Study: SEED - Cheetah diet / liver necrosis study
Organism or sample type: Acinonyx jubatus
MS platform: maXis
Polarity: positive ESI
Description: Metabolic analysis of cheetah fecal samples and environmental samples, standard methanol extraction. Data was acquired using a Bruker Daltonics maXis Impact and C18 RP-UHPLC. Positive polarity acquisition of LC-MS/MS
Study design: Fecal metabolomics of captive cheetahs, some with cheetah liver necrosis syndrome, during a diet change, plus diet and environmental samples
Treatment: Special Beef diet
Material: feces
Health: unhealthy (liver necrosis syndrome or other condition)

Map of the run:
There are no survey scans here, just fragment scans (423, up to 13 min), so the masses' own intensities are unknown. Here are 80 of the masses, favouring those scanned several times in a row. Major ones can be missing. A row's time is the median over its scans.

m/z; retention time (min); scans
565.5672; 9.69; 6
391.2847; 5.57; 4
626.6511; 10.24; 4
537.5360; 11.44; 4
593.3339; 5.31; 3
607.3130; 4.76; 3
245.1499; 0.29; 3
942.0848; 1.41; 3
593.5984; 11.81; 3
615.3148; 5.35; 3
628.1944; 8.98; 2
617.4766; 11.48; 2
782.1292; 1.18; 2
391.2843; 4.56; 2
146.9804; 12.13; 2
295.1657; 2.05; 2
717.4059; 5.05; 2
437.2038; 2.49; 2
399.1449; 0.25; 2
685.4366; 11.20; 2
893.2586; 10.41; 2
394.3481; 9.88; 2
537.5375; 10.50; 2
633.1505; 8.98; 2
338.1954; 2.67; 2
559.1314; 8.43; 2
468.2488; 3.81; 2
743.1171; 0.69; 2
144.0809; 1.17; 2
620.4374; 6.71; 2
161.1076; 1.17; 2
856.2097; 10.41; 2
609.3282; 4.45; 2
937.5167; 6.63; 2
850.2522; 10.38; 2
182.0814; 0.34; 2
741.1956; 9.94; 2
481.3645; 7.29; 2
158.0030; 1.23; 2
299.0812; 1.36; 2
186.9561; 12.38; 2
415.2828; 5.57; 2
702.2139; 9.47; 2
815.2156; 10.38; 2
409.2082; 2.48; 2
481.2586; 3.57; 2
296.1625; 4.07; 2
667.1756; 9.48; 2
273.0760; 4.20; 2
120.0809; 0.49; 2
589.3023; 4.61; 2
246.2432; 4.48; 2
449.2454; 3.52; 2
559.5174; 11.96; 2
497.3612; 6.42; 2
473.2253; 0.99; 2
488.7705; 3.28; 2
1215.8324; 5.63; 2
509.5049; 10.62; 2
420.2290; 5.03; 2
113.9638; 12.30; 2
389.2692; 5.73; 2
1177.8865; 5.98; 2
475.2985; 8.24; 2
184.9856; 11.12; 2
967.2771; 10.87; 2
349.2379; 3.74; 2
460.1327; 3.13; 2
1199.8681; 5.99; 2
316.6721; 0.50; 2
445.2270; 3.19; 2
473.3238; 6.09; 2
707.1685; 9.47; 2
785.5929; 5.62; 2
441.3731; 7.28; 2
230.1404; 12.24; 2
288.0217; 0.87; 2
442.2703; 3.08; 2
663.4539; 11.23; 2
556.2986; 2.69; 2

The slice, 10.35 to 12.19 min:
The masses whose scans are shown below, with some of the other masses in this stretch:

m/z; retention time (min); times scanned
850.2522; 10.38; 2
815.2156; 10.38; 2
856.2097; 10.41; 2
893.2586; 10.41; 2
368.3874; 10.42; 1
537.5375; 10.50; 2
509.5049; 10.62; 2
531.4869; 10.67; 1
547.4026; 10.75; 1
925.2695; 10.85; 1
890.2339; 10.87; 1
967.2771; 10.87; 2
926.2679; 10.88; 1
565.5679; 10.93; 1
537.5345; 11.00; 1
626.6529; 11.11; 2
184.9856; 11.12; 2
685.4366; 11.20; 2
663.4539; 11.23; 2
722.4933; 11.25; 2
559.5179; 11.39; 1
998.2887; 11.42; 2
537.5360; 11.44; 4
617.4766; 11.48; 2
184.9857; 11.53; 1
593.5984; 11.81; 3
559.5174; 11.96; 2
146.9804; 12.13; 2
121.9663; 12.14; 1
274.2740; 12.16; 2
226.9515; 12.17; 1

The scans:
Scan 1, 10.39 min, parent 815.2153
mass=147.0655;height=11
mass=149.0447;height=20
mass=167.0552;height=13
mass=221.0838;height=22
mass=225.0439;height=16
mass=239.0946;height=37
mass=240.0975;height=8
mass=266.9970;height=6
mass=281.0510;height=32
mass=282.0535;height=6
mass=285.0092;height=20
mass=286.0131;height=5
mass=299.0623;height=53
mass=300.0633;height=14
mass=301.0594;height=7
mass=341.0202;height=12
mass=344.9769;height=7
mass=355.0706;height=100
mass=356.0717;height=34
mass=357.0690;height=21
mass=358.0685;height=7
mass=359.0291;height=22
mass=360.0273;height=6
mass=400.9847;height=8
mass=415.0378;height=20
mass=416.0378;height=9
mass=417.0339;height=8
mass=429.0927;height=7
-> Fragments with one fitting formula: 149.0447 C5H9O5+, 147.0655 C6H11O4+. Formula: undetermined. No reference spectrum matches.

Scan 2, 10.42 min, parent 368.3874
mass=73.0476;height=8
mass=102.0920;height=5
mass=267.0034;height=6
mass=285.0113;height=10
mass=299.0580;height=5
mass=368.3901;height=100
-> Likely siloxane background ion.

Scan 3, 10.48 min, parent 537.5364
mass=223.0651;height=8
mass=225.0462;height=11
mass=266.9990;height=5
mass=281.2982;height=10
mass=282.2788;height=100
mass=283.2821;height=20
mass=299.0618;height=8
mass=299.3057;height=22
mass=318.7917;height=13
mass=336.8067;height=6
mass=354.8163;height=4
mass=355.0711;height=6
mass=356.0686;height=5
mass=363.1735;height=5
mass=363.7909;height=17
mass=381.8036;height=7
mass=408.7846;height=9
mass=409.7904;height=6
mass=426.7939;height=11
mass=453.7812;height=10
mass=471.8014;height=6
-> [M+H]+ of C34H68N2O2; probably N-[2-(hexadecanoylamino)ethyl]hexadecanamide, CCCCCCCCCCCCCCCC(=O)NCCNC(=O)CCCCCCCCCCCCCCC or a near isomer. Likely class: Fatty Acyls.
Annotated peaks:
282.2788 C18H36NO+
299.3057 C18H39N2O+

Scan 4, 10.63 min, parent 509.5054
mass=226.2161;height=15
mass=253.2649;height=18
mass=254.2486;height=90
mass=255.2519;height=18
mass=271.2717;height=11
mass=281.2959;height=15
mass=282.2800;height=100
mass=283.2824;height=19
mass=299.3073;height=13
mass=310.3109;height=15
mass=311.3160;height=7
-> [M+H]+ of C32H64N2O2; a weak lead is N-[2-(tetradecanoylamino)ethyl]hexadecanamide, CCCCCCCCCCCCCCCC(=O)NCCNC(=O)CCCCCCCCCCCCC or something close to it. Likely class: Fatty Acyls.
Annotated peaks:
226.2161 C14H28NO+
253.2649 C16H33N2+
254.2486 C16H32NO+
281.2959 C18H37N2+
282.2800 C18H36NO+
310.3109 C20H40NO+ loss of C12H25NO

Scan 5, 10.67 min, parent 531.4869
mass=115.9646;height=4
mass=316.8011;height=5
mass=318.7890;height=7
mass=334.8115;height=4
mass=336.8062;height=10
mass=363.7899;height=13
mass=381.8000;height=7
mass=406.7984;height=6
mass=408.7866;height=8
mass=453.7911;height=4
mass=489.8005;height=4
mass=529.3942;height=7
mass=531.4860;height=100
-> Elutes with scan 4, and the two masses fit one molecule, C32H64N2O2, as [M+H]+ there and [M+Na]+ here. That would make the ion C32H64N2NaO2+.

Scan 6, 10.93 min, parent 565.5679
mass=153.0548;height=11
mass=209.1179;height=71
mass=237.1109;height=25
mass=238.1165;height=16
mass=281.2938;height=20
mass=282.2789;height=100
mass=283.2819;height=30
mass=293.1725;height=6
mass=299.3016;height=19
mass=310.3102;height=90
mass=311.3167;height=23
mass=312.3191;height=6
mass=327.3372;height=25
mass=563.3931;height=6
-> [M+H]+ of C36H72N2O2; probably N-[2-(hexadecanoylamino)ethyl]octadecanamide, CCCCCCCCCCCCCCCCCC(=O)NCCNC(=O)CCCCCCCCCCCCCCC or a near isomer.

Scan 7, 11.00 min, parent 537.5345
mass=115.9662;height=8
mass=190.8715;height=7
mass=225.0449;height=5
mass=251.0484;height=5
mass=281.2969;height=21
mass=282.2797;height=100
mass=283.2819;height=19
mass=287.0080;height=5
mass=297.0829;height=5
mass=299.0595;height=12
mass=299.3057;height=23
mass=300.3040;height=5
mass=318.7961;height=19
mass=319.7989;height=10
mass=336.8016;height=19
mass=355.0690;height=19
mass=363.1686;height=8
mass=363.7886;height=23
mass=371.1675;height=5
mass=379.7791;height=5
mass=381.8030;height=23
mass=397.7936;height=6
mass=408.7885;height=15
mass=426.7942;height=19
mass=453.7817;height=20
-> [M+H]+ of C34H68N2O2; a weak lead is N-[2-(hexadecanoylamino)ethyl]hexadecanamide, CCCCCCCCCCCCCCCC(=O)NCCNC(=O)CCCCCCCCCCCCCCC or something close to it. Much of the strong signal is not assigned to this ion.

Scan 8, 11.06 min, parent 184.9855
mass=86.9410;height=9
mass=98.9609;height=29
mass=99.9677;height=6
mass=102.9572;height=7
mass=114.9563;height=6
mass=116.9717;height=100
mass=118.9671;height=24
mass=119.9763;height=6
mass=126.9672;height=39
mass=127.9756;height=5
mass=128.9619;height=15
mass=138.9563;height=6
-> Likely inorganic or metal-containing ion.

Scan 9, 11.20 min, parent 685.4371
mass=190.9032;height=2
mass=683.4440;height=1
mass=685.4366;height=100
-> Best ion formula, uncertain: C42H63NaO4P+. This ion alone may not settle the call.

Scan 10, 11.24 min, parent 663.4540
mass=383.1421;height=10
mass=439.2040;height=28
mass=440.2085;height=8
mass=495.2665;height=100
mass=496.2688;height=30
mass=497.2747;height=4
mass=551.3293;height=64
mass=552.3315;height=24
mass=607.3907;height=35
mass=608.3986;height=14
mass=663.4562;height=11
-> C42H63O4P, seen as [M+H]+. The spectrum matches Tris(2,4-di-tert-butylphenyl)phosphate, CC(C)(C)c1ccc(OP(=O)(Oc2ccc(C(C)(C)C)cc2C(C)(C)C)Oc2ccc(C(C)(C)C)cc2C(C)(C)C)c(C(C)(C)C)c1 (MSI level 2). Class: Organic acids and derivatives > Organic phosphoric acids and derivatives.
Annotated peaks:
383.1421 C22H24O4P+
439.2040 C26H32O4P+
495.2665 C30H40O4P+ loss of C12H24
551.3293 C34H48O4P+ loss of C8H16
607.3907 C38H56O4P+ loss of C4H8
608.3986 C38H57O4P+•
663.4562 C42H64O4P+ precursor

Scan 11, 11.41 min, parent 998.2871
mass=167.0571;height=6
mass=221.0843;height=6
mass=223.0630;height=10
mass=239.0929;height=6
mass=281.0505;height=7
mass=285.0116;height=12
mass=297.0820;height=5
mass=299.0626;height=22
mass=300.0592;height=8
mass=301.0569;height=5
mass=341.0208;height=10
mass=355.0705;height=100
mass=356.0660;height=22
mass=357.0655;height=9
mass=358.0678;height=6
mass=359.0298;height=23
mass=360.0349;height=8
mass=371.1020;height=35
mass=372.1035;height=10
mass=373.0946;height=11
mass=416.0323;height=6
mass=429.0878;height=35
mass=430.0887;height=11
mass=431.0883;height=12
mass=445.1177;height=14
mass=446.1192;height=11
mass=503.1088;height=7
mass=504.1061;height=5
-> Likely siloxane background ion.

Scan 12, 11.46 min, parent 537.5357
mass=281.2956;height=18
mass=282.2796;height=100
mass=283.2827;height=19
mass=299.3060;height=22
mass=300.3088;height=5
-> [M+H]+ of C34H68N2O2; a weak lead is N-[2-(hexadecanoylamino)ethyl]hexadecanamide, CCCCCCCCCCCCCCCC(=O)NCCNC(=O)CCCCCCCCCCCCCCC or something close to it. Likely class: Fatty Acyls.
Annotated peaks:
281.2956 C18H37N2+
282.2796 C18H36NO+
299.3060 C18H39N2O+

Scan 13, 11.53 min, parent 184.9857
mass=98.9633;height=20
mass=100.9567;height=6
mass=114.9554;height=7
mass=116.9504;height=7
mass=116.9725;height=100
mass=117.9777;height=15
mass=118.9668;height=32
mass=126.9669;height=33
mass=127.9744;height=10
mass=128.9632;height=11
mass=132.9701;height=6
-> Likely inorganic or metal-containing ion.

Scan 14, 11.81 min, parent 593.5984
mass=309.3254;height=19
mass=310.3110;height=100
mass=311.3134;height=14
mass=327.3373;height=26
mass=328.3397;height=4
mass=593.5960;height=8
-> [M+H]+ of C38H76N2O2; probably CCCCCCCCCCCCCCCCCC(=O)NCCNC(=O)CCCCCCCCCCCCCCCCC or a near isomer. Likely class: Fatty Acyls.
Annotated peaks:
310.3110 C20H40NO+
327.3373 C20H43N2O+
593.5960 C38H77N2O2+ precursor

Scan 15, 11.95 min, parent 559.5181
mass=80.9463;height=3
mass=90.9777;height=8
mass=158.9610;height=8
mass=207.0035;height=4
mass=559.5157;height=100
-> Likely inorganic or metal-containing ion.

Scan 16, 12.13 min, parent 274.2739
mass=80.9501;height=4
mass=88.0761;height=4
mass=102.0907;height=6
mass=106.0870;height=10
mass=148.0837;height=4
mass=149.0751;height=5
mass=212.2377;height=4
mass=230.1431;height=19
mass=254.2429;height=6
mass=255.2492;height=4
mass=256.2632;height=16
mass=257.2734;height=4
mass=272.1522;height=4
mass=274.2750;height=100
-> Composition C16H36NO2+; not identified further.

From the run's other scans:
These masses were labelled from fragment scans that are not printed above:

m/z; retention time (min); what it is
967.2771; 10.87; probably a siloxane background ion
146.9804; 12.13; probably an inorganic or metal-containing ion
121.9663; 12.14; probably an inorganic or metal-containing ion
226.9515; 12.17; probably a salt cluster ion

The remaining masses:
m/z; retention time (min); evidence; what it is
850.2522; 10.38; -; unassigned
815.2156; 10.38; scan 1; unassigned
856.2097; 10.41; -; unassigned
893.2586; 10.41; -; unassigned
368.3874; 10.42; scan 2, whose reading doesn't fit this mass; unassigned
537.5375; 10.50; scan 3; likely N-[2-(hexadecanoylamino)ethyl]hexadecanamide or an isomer, C34H68N2O2 [M+H]+, usually a lab contaminant
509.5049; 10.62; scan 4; tentatively N-[2-(tetradecanoylamino)ethyl]hexadecanamide or an isomer, C32H64N2O2 [M+H]+, usually a lab contaminant
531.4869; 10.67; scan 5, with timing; probably [M+Na]+ of the molecule that gives 509.5049 (C32H64N2O2), usually a lab contaminant
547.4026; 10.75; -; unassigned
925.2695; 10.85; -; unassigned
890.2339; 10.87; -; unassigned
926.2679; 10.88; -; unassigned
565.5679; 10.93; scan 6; likely N-[2-(hexadecanoylamino)ethyl]octadecanamide or an isomer, C36H72N2O2 [M+H]+, usually a lab contaminant
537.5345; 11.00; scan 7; tentatively N-[2-(hexadecanoylamino)ethyl]hexadecanamide or an isomer, C34H68N2O2 [M+H]+ (the spectrum may be mixed), usually a lab contaminant
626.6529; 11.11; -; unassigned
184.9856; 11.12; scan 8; probably an inorganic or metal-containing ion
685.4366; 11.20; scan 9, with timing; probably [M+Na]+ of the molecule that gives 663.4539 (putatively Tris(2,4-di-tert-butylphenyl)phosphate), usually a lab contaminant
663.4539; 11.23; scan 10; putatively Tris(2,4-di-tert-butylphenyl)phosphate, C42H63O4P [M+H]+, usually a lab contaminant
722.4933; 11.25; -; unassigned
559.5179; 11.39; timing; probably [M+Na]+ of the molecule that gives 537.5360 (tentatively N-[2-(hexadecanoylamino)ethyl]hexadecanamide or an isomer), usually a lab contaminant
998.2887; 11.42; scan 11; probably a siloxane background ion
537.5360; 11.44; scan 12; tentatively N-[2-(hexadecanoylamino)ethyl]hexadecanamide or an isomer, C34H68N2O2 [M+H]+, usually a lab contaminant
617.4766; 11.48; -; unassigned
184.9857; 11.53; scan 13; probably an inorganic or metal-containing ion
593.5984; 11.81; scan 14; likely CCCCCCCCCCCCCCCCCC(=O)NCCNC(=O)CCCCCCCCCCCCCCCCC or an isomer, C38H76N2O2 [M+H]+, usually a lab contaminant
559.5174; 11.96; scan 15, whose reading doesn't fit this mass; unassigned
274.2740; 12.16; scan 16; probably C16H36NO2+

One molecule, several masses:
- At 10.62 min, 2 masses probably come from one molecule, tentatively N-[2-(tetradecanoylamino)ethyl]hexadecanamide or an isomer (C32H64N2O2), usually a lab contaminant: 509.5049 [M+H]+ and 531.4869 [M+Na]+.
- At 11.23 min, 2 masses probably come from one molecule, putatively Tris(2,4-di-tert-butylphenyl)phosphate (C42H63O4P), usually a lab contaminant: 663.4539 [M+H]+ and 685.4366 [M+Na]+.
- At 11.44 min, 2 masses probably come from one molecule, tentatively N-[2-(hexadecanoylamino)ethyl]hexadecanamide or an isomer (C34H68N2O2), usually a lab contaminant: 537.5360 [M+H]+ and 559.5179 [M+Na]+.